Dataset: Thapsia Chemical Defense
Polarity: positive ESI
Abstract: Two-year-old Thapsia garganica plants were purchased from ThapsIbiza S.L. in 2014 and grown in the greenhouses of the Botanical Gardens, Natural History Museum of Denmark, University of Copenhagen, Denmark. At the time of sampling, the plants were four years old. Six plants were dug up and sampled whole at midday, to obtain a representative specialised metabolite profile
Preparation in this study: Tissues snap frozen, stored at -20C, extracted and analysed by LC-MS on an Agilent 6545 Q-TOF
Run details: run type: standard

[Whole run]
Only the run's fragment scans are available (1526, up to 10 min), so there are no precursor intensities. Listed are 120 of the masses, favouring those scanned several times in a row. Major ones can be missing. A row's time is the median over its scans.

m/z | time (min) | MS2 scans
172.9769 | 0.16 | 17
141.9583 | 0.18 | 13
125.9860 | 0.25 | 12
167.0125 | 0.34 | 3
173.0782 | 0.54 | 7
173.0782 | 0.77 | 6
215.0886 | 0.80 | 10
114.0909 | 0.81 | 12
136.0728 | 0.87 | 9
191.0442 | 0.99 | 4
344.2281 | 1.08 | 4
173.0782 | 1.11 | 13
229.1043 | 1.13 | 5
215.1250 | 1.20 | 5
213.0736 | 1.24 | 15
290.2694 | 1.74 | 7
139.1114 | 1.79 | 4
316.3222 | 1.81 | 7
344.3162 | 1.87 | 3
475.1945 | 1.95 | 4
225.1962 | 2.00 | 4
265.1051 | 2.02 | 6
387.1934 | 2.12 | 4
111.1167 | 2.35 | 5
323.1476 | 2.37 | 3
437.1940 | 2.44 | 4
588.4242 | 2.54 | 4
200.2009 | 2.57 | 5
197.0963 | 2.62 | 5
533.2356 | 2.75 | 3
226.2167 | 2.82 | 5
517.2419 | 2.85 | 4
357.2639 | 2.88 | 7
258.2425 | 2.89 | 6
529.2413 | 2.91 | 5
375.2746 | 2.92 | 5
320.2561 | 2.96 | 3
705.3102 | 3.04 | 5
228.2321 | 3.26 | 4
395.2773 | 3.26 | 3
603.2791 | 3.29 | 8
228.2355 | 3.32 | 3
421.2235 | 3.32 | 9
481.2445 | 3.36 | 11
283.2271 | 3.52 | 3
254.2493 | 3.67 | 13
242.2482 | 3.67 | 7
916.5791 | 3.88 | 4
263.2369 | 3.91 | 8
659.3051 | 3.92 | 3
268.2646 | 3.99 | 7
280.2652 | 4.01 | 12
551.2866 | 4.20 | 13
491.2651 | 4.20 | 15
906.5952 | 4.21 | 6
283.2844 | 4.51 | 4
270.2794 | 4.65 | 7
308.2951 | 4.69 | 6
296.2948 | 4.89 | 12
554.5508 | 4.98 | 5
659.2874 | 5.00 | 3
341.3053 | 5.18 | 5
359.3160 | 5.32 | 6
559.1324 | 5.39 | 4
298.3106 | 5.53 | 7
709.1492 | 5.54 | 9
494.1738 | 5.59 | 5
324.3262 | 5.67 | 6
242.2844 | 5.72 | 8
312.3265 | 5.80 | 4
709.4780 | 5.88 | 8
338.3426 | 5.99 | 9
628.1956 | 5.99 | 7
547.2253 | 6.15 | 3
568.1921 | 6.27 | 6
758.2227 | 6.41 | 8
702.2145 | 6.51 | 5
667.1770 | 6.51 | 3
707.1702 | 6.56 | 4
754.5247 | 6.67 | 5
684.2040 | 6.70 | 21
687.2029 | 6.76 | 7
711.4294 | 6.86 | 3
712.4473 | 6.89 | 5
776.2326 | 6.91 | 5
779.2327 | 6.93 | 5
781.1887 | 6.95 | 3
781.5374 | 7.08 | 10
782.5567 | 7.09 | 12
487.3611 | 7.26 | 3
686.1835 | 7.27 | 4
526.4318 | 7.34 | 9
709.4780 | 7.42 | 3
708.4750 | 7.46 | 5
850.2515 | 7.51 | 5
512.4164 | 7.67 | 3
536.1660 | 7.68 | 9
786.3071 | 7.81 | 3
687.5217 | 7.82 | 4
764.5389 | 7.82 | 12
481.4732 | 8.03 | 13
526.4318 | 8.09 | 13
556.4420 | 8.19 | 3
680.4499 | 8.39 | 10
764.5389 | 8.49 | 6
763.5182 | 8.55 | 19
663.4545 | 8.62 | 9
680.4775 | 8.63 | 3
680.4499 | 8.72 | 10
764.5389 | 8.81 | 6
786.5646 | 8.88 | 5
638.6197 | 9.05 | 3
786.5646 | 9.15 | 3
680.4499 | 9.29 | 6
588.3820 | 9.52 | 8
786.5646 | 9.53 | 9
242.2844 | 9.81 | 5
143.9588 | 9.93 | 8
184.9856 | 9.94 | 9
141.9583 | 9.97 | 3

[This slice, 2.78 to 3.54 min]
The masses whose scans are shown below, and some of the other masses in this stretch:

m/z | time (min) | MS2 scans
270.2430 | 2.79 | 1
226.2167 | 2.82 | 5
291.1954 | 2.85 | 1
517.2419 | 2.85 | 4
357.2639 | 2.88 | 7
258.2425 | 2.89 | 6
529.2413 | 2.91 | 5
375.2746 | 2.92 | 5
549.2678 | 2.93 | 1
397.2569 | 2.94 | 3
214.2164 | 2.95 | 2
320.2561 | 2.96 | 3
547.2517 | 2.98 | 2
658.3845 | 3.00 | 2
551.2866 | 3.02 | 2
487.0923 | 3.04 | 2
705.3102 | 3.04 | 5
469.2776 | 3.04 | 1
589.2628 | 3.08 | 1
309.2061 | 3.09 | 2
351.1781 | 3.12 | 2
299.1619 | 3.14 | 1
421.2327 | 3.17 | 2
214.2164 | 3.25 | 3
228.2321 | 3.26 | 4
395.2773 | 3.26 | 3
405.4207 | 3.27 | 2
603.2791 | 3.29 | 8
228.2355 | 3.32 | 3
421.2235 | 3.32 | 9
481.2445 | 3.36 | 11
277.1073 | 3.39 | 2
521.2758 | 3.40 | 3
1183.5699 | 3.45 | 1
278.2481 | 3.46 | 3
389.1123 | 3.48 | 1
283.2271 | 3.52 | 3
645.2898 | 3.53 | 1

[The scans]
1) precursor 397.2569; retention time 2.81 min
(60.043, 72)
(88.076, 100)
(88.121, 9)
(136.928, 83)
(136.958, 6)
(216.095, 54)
Ion formula probably C22H37O6+. A better scan would help confirm this. Much of the strong signal is not assigned to this ion.

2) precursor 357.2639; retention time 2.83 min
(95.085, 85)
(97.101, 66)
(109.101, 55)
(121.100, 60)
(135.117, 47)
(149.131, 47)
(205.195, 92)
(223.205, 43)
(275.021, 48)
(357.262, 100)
Ion formula probably C20H37O5+. A better scan would help confirm this. Confidence 0.84.
Annotated peaks:
  95.085 = C7H11+
  97.101 = C7H13+
  109.101 = C8H13+
  121.100 = C9H13+
  135.117 = C10H15+
  149.131 = C11H17+
  205.195 = C15H25+
  223.205 = C15H27O+
  357.262 = C20H37O5+ precursor

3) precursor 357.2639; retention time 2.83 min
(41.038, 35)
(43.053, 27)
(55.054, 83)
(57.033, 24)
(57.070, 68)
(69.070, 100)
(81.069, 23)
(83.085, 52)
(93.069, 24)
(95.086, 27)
Ion formula probably C20H37O5+. Confidence 0.75.
Annotated peaks:
  41.038 = C3H5+
  43.053 = C3H7+
  55.054 = C4H7+
  57.033 = C3H5O+
  57.070 = C4H9+
  69.070 = C5H9+
  81.069 = C6H9+
  83.085 = C6H11+
  93.069 = C7H9+
  95.086 = C7H11+

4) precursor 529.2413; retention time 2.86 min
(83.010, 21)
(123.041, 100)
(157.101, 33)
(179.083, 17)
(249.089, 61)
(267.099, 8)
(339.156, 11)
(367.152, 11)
Ion formula probably C27H38NaO9+. Confidence 0.57.
Annotated peaks:
  83.010 = C2H4NaO2+
  123.041 = C5H8NaO2+
  157.101 = C12H13+
  367.152 = C20H24NaO5+
Candidates for C27H38O9 [M+Na]+, with the chance of each:
  CC=C(C)C(=O)OC1C=C(C)C2C3OC(=O)C(C)(O)C3C(OC(=O)C(C)CC)CC(C)(OC(C)=O)C12, p=21%
  not listed, p=79%

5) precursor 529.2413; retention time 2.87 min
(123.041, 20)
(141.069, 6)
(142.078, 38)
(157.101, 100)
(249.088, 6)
C27H38NaO9+; most likely C27H38O9 as [M+Na]+. No structure assigned. A better scan would help confirm this. Confidence 0.74.
Annotated peaks:
  123.041 = C5H8NaO2+
  141.069 = C11H9+
  142.078 = C11H10+•
  157.101 = C12H13+
  249.088 = C15H14NaO2+
Candidates for C27H38O9 [M+Na]+, with the chance of each:
  CC=C(C)C(=O)OC1C=C(C)C2C3OC(=O)C(C)(O)C3C(OC(=O)C(C)CC)CC(C)(OC(C)=O)C12, p=10%
  CC=C(C)C(=O)OC1CC2C(=C1C)C1OC(=O)C(C)(O)C1C(OC(=O)C(C)CC)CC2(C)OC(C)=O, p=4%
  not listed, p=86%

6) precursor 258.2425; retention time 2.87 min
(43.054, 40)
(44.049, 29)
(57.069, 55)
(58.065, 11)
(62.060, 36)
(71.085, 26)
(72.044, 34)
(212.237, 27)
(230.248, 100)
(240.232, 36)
C15H32NO2+; most likely C15H31NO2 as [M+H]+. No structure assigned. Confidence 0.98.
Annotated peaks:
  43.054 = C3H7+
  44.049 = C2H6N+
  57.069 = C4H9+
  58.065 = C3H8N+
  62.060 = C2H8NO+
  71.085 = C5H11+
  72.044 = C3H6NO+
  212.237 = C14H30N+
  230.248 = C14H32NO+
  240.232 = C15H30NO+
Candidates for C15H31NO2 [M+H]+, with the chance of each:
  CCCCCCCCCCCCN(C=O)CCO (in silico), p=12%
  not listed, p=88%

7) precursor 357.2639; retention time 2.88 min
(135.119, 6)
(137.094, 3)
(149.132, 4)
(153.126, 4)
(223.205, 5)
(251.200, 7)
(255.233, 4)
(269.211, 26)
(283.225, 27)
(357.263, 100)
C20H37O5+; most likely C20H36O5 as [M+H]+. No structure assigned. A better scan would help confirm this. Confidence 0.85.
Annotated peaks:
  149.132 = C11H17+
  153.126 = C10H17O+
  223.205 = C15H27O+
  251.200 = C16H27O2+
  255.233 = C16H31O2+
  269.211 = C16H29O3+
  283.225 = C17H31O3+
  357.263 = C20H37O5+ precursor

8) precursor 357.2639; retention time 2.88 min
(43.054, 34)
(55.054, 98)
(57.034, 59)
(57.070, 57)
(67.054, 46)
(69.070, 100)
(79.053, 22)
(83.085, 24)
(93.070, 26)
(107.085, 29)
C20H37O5+; most likely C20H36O5 as [M+H]+. No structure assigned. Confidence 0.89.
Annotated peaks:
  43.054 = C3H7+
  55.054 = C4H7+
  57.034 = C3H5O+
  57.070 = C4H9+
  67.054 = C5H7+
  69.070 = C5H9+
  79.053 = C6H7+
  83.085 = C6H11+
  93.070 = C7H9+
  107.085 = C8H11+

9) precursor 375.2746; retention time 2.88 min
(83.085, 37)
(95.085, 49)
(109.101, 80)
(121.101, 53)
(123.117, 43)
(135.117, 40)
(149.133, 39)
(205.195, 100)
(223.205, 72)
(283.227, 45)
C20H39O6+; most likely C20H38O6 as [M+H]+. No structure assigned. Confidence 0.86.
Annotated peaks:
  83.085 = C6H11+
  95.085 = C7H11+
  109.101 = C8H13+
  121.101 = C9H13+
  123.117 = C9H15+
  135.117 = C10H15+
  149.133 = C11H17+
  205.195 = C15H25+
  223.205 = C15H27O+
  283.227 = C17H31O3+
Candidates for C20H38O6 [M+H]+, with the chance of each:
  COC(=O)CCCCCCCCCCCCCCC(=O)OCC(O)CO (in silico), p=21%
  not listed, p=79%

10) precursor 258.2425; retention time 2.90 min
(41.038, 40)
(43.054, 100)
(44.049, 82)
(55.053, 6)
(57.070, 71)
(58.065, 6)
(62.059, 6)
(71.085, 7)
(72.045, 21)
C15H32NO2+; most likely C15H31NO2 as [M+H]+. No structure assigned. Confidence 0.78.
Annotated peaks:
  41.038 = C3H5+
  43.054 = C3H7+
  44.049 = C2H6N+
  55.053 = C4H7+
  57.070 = C4H9+
  58.065 = C3H8N+
  62.059 = C2H8NO+
  71.085 = C5H11+
  72.045 = C3H6NO+

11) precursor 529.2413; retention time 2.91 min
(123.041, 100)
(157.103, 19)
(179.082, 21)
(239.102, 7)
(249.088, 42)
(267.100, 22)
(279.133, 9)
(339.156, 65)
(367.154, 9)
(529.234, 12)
Ion formula probably C27H38NaO9+. Confidence 0.57.
Annotated peaks:
  123.041 = C5H8NaO2+
  239.102 = C14H16NaO2+
  249.088 = C15H14NaO2+
  279.133 = C17H20NaO2+
  529.234 = C27H38NaO9+ precursor
Candidates for C27H38O9 [M+Na]+, with the chance of each:
  CC=C(C)C(=O)OC1C=C(C)C2C3OC(=O)C(C)(O)C3C(OC(=O)C(C)CC)CC(C)(OC(C)=O)C12, p=21%
  not listed, p=79%

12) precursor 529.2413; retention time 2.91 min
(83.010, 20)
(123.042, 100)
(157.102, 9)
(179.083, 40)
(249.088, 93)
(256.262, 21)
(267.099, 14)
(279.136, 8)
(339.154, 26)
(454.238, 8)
Ion formula probably C27H38NaO9+. Confidence 0.57.
Annotated peaks:
  83.010 = C2H4NaO2+
  123.042 = C5H8NaO2+
  157.102 = C12H13+
  249.088 = C15H14NaO2+
  339.154 = C19H24NaO4+
Candidates for C27H38O9 [M+Na]+, with the chance of each:
  CC=C(C)C(=O)OC1C=C(C)C2C3OC(=O)C(C)(O)C3C(OC(=O)C(C)CC)CC(C)(OC(C)=O)C12, p=21%
  not listed, p=79%

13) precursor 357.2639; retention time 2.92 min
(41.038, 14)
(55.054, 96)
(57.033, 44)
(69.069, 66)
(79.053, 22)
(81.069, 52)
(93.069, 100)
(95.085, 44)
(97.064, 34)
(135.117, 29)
Ion formula probably C20H37O5+. Confidence 0.75.
Annotated peaks:
  41.038 = C3H5+
  55.054 = C4H7+
  57.033 = C3H5O+
  69.069 = C5H9+
  81.069 = C6H9+
  93.069 = C7H9+
  95.085 = C7H11+
  97.064 = C6H9O+
  135.117 = C10H15+

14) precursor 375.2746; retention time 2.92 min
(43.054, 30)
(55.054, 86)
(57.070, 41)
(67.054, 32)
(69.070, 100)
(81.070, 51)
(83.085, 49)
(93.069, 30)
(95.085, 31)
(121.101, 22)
C20H39O6+; most likely C20H38O6 as [M+H]+. No structure assigned. Confidence 0.93.
Annotated peaks:
  43.054 = C3H7+
  55.054 = C4H7+
  57.070 = C4H9+
  67.054 = C5H7+
  69.070 = C5H9+
  81.070 = C6H9+
  83.085 = C6H11+
  93.069 = C7H9+
  95.085 = C7H11+
  121.101 = C9H13+

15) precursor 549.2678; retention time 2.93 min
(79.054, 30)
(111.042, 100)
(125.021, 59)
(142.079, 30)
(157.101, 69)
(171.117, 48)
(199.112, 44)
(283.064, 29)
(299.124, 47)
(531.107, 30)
Ion formula probably C27H42NaO10+. A better scan would help confirm this. Confidence 0.69.
Annotated peaks:
  79.054 = C6H7+
  111.042 = C4H8NaO2+
  125.021 = C4H6NaO3+
  157.101 = C12H13+
  171.117 = C13H15+
  199.112 = C14H15O+
  299.124 = C16H20NaO4+

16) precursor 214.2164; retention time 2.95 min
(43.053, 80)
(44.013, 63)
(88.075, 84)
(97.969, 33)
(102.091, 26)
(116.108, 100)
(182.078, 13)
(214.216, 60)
C13H28NO+; most likely C13H27NO as [M+H]+. No structure assigned. Confidence 0.99.
Annotated peaks:
  43.053 = C3H7+
  44.013 = CH2NO+
  88.075 = C4H10NO+
  102.091 = C5H12NO+
  116.108 = C6H14NO+
  214.216 = C13H28NO+ precursor

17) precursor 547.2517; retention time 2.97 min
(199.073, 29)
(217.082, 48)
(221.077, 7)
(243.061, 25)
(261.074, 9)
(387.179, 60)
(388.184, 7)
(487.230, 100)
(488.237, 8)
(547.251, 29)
Ion formula probably C27H40NaO10+. Confidence 0.59.
Annotated peaks:
  199.073 = C11H12NaO2+
  217.082 = C11H14NaO3+
  221.077 = C10H14NaO4+
  243.061 = C12H12NaO4+
  487.230 = C25H36NaO8+
  547.251 = C27H40NaO10+ precursor

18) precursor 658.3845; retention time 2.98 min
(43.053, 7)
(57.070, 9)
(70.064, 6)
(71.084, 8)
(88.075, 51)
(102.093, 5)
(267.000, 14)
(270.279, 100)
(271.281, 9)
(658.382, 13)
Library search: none. Formula: undetermined. By mass alone: 88.075 C4H10NO+, 70.064 C4H8N+, 57.070 C4H9+, 43.053 C3H7+.

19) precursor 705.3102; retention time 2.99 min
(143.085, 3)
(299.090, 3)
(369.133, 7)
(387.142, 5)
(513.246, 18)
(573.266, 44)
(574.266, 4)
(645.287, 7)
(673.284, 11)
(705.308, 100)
Ion formula probably C34H50NaO14+. Confidence 0.58.
Annotated peaks:
  143.085 = C11H11+
  369.133 = C21H21O6+
  573.266 = C29H42NaO10+
  645.287 = C32H46NaO12+
  673.284 = C33H46NaO13+
  705.308 = C34H50NaO14+ precursor

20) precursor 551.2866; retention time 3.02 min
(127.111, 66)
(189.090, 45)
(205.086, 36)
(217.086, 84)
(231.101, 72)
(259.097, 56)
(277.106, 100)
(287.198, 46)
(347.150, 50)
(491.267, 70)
Ion formula probably C29H43O10+. Confidence 0.78.
Annotated peaks:
  127.111 = C8H15O+
  189.090 = C12H13O2+
  205.086 = C12H13O3+
  217.086 = C13H13O3+
  231.101 = C14H15O3+
  259.097 = C15H15O4+
  277.106 = C15H17O5+
  287.198 = C19H27O2+
  347.150 = C19H23O6+

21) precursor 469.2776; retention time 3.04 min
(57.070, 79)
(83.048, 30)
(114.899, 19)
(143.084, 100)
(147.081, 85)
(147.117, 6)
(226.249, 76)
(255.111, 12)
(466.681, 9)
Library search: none. Candidate ion formulas, none certain: C23H42NaO8+, score 0.12. By mass alone: 147.117 C11H15+, 57.070 C4H9+.

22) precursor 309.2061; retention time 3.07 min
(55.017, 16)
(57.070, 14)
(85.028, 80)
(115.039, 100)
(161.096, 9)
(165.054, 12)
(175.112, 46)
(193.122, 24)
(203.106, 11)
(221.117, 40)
C18H29O4+; most likely C18H28O4 as [M+H]+. No structure assigned. Confidence 0.82.
Annotated peaks:
  55.017 = C3H3O+
  57.070 = C4H9+
  85.028 = C4H5O2+
  115.039 = C5H7O3+
  161.096 = C11H13O+
  165.054 = C9H9O3+
  175.112 = C12H15O+
  193.122 = C12H17O2+
  221.117 = C13H17O3+

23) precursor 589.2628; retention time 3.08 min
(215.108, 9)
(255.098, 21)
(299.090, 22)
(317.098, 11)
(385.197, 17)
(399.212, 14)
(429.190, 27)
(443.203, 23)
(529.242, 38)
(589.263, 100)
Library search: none. Formula: undetermined. Neutral losses: C2H4O2 to 529.242, C6H10O4 to 443.203.

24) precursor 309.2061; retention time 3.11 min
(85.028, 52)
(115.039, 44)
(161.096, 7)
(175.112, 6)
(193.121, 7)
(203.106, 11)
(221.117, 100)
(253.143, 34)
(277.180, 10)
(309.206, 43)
Ion formula C18H29O4+; adduct and structure open. Confidence 0.97.
Annotated peaks:
  85.028 = C4H5O2+
  115.039 = C5H7O3+
  161.096 = C11H13O+
  175.112 = C12H15O+
  193.121 = C12H17O2+
  221.117 = C13H17O3+
  253.143 = C14H21O4+
  277.180 = C17H25O3+
  309.206 = C18H29O4+ precursor

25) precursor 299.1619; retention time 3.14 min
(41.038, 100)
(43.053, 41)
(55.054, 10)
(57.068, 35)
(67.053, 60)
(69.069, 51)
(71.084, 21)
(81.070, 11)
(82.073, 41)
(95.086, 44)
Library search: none. Candidate ion formulas, none certain: C19H23O3+, score 0.40. By mass alone: 95.086 C7H11+, 81.070 C6H9+, 71.084 C5H11+, 69.069 C5H9+, 55.054 C4H7+, 43.053 C3H7+, 41.038 C3H5+.

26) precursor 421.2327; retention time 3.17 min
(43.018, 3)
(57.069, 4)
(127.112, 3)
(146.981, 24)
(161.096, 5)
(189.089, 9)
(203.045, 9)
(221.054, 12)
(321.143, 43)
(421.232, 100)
C18H39NaO7P+; most likely C18H39O7P as [M+Na]+. No structure assigned. Confidence 0.96. Likely class: Organic phosphoric acids and derivatives.
Annotated peaks:
  43.018 = C2H3O+
  57.069 = C4H9+
  127.112 = C8H15O+
  146.981 = C2H5NaO4P+
  161.096 = C11H13O+
  221.054 = C6H15NaO5P+
  321.143 = C12H27NaO6P+
  421.232 = C18H39NaO7P+ precursor
Candidates for C18H39O7P [M+Na]+, with the chance of each:
  Tri(butoxyethyl)phosphate, CCCCOCCOP(=O)(OCCOCCCC)OCCOCCCC, p=17%
  not listed, p=83%

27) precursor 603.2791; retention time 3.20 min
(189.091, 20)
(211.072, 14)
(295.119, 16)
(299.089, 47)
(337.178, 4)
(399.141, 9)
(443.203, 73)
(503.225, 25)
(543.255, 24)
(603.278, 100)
[M+Na]+ of C30H44O11; best candidate, uncertain: CC=C(C)C(=O)OC1C(C)=C2C(C1OC(=O)CCCCCCC)C(C)(OC(C)=O)CC(O)C1(O)C2OC(=O)C1(C)O. Confidence 0.63.
Annotated peaks:
  189.091 = C12H13O2+
  211.072 = C12H12NaO2+
  295.119 = C15H19O6+
  399.141 = C20H24NaO7+
  543.255 = C28H40NaO9+
  603.278 = C30H44NaO11+ precursor
Candidates for C30H44O11 [M+Na]+, with the chance of each:
  CC=C(C)C(=O)OC1C(C)=C2C(C1OC(=O)CCCCCCC)C(C)(OC(C)=O)CC(O)C1(O)C2OC(=O)C1(C)O, p=63%
  CC=C(C)C(=O)OC1C(C)=C2C(C1OC(=O)CCCCCCC)C(C)(OC(C)=O)CC1OC(=O)C(C)(O)C1(O)C2O, p=7%
  not listed, p=30%

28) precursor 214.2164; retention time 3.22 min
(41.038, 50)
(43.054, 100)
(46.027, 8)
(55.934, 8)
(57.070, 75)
Ion formula C13H28NO+; adduct and structure open. Confidence 1.00.
Annotated peaks:
  41.038 = C3H5+
  43.054 = C3H7+
  57.070 = C4H9+

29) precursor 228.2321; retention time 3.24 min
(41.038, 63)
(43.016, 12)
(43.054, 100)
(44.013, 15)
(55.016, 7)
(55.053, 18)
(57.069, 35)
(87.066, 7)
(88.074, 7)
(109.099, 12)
C14H30NO+; most likely C14H29NO as [M+H]+. No structure assigned. Confidence 0.98.
Annotated peaks:
  41.038 = C3H5+
  43.054 = C3H7+
  44.013 = CH2NO+
  55.053 = C4H7+
  57.069 = C4H9+
Candidates for C14H29NO [M+H]+, with the chance of each:
  Tetradecanamide, CCCCCCCCCCCCCC(N)=O, p=10%
  N-hexyloctanamide, CCCCCCCC(=O)NCCCCCC, p=6%
  N-ethyldodecanamide, CCCCCCCCCCCC(=O)NCC, p=4%
  N-octylhexanamide, CCCCCCCCNC(=O)CCCCC, p=3%
  not listed, p=77%

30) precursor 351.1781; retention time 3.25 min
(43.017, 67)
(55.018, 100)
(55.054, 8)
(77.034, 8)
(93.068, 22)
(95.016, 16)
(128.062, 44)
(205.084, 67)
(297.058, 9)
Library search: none. Candidate ion formulas, none certain: C17H28NaO6+, score 0.16. By mass alone: 55.054 C4H7+, 55.018 C3H3O+, 43.017 C2H3O+.

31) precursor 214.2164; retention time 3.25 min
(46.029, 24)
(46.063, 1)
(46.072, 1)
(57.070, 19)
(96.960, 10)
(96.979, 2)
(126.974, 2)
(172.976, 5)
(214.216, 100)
C13H28NO+; most likely C13H27NO as [M+H]+. No structure assigned. A better scan would help confirm this. Confidence 0.91.
Annotated peaks:
  46.029 = CH4NO+
  57.070 = C4H9+
  214.216 = C13H28NO+ precursor

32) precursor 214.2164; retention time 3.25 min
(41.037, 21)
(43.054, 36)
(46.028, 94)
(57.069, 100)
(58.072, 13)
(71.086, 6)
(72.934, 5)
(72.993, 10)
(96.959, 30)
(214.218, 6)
C13H28NO+; most likely C13H27NO as [M+H]+. No structure assigned. Confidence 0.97.
Annotated peaks:
  41.037 = C3H5+
  43.054 = C3H7+
  46.028 = CH4NO+
  57.069 = C4H9+
  71.086 = C5H11+
  214.218 = C13H28NO+ precursor
Candidates for C13H27NO [M+H]+, with the chance of each:
  N-dodecylformamide, CCCCCCCCCCCCNC=O, p=19%
  not listed, p=81%

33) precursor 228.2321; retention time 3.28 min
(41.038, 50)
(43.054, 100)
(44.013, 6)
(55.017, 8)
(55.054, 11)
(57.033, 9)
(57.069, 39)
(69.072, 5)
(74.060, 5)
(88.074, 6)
Ion formula C14H30NO+; adduct and structure open. Confidence 0.99.
Annotated peaks:
  41.038 = C3H5+
  43.054 = C3H7+
  44.013 = CH2NO+
  55.017 = C3H3O+
  55.054 = C4H7+
  57.033 = C3H5O+
  57.069 = C4H9+
  74.060 = C3H8NO+
  88.074 = C4H10NO+

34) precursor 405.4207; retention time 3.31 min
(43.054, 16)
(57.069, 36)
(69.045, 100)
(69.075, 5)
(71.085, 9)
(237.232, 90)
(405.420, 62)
[M]+ of C27H53N2; a weak lead is 1,3-didodecylimidazol-1-ium, CCCCCCCCCCCCn1cc[n+](CCCCCCCCCCCC)c1 or something close to it. Confidence 0.51.
Annotated peaks:
  43.054 = C3H7+
  57.069 = C4H9+
  69.045 = C3H5N2+
  71.085 = C5H11+
  237.232 = C15H29N2+
  405.420 = C27H53N2+ precursor
Candidates for C27H53N2 [M]+, with the chance of each:
  1,3-didodecylimidazol-1-ium, CCCCCCCCCCCCn1cc[n+](CCCCCCCCCCCC)c1, p=41%
  1,1-didodecylimidazol-1-ium, CCCCCCCCCCCC[N+]1(CCCCCCCCCCCC)C=CN=C1, p=5%
  1-dodecan-2-yl-3-dodecylimidazol-3-ium, CCCCCCCCCCCC[n+]1ccn(C(C)CCCCCCCCCC)c1, p=4%
  not listed, p=50%

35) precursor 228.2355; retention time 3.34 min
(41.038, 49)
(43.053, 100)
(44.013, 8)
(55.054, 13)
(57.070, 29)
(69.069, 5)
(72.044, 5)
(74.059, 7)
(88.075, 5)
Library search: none. Formula: undetermined.

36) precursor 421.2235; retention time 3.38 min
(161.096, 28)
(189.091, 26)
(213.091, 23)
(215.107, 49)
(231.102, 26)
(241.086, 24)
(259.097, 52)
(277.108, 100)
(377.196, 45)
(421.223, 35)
Ion formula probably C23H33O7+. Confidence 0.59.
Annotated peaks:
  161.096 = C11H13O+
  189.091 = C12H13O2+
  213.091 = C14H13O2+
  215.107 = C14H15O2+
  231.102 = C14H15O3+
  259.097 = C15H15O4+
  277.108 = C15H17O5+
  377.196 = C21H29O6+
  421.223 = C23H33O7+ precursor

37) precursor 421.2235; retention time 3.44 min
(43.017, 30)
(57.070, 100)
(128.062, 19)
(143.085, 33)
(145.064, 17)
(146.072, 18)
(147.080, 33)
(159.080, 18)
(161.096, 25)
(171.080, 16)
C23H33O7+; most likely C23H32O7 as [M+H]+. No structure assigned. Confidence 0.90.
Annotated peaks:
  43.017 = C2H3O+
  57.070 = C4H9+
  128.062 = C10H8+•
  143.085 = C11H11+
  145.064 = C10H9O+
  146.072 = C10H10O+•
  147.080 = C10H11O+
  159.080 = C11H11O+
  161.096 = C11H13O+
  171.080 = C12H11O+

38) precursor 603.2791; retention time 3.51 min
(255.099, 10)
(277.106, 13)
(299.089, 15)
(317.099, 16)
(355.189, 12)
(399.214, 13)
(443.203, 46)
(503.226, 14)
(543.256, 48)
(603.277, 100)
[M+Na]+ of C30H44O11; best candidate, uncertain: CC=C(C)C(=O)OC1C(C)=C2C(C1OC(=O)CCCCCCC)C(C)(OC(C)=O)CC(O)C1(O)C2OC(=O)C1(C)O. Confidence 0.60.
Annotated peaks:
  543.256 = C28H40NaO9+
  603.277 = C30H44NaO11+ precursor
Candidates for C30H44O11 [M+Na]+, with the chance of each:
  CC=C(C)C(=O)OC1C(C)=C2C(C1OC(=O)CCCCCCC)C(C)(OC(C)=O)CC(O)C1(O)C2OC(=O)C1(C)O, p=60%
  CC=C(C)C(=O)OC1C(C)=C2C(C1OC(=O)CCCCCCC)C(C)(OC(C)=O)CC1OC(=O)C(C)(O)C1(O)C2O, p=7%
  not listed, p=33%

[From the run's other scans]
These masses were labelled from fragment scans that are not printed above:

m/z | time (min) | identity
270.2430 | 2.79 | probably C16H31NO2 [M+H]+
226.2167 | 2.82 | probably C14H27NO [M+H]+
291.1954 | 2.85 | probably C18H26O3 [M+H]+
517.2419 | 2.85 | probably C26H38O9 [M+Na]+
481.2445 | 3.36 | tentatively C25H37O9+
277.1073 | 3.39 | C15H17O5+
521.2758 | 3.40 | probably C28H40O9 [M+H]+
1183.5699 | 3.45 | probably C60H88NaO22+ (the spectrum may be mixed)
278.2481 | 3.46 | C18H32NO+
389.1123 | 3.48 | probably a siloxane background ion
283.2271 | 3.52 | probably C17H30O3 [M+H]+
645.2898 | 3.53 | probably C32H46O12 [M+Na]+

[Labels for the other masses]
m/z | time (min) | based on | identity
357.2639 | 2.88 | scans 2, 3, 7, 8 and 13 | probably C20H36O5 [M+H]+
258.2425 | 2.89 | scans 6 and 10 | probably C15H31NO2 [M+H]+
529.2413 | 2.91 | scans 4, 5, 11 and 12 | probably C27H38O9 [M+Na]+
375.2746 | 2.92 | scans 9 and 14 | probably C20H38O6 [M+H]+
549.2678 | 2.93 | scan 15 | tentatively C27H42NaO10+
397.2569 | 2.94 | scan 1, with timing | tentatively C22H37O6+ (the spectrum may be mixed), though it may just be [M+Na]+ of the molecule that gives 375.2746 (C20H38O6)
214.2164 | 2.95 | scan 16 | probably C13H27NO [M+H]+
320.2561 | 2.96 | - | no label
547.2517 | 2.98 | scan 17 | tentatively C27H40NaO10+
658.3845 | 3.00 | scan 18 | no label
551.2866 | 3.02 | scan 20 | tentatively C29H43O10+
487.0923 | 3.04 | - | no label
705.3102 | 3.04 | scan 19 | tentatively C34H50NaO14+
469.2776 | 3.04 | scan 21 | no label
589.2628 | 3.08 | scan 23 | no label
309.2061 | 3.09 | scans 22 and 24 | probably C18H28O4 [M+H]+
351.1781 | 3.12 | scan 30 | no label
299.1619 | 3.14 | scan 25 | no label
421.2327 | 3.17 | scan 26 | probably C18H39O7P [M+Na]+
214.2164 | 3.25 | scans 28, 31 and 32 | probably C13H27NO [M+H]+
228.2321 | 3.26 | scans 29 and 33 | probably C14H29NO [M+H]+
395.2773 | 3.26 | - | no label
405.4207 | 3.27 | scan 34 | tentatively 1,3-didodecylimidazol-1-ium or an isomer, C27H53N2 [M]+
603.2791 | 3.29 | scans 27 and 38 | tentatively CC=C(C)C(=O)OC1C(C)=C2C(C1OC(=O)CCCCCCC)C(C)(OC(C)=O)CC(O)C1(O)C2OC(=O)C1(C)O, C30H44O11 [M+Na]+
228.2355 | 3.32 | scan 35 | no label
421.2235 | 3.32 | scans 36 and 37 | probably C23H32O7 [M+H]+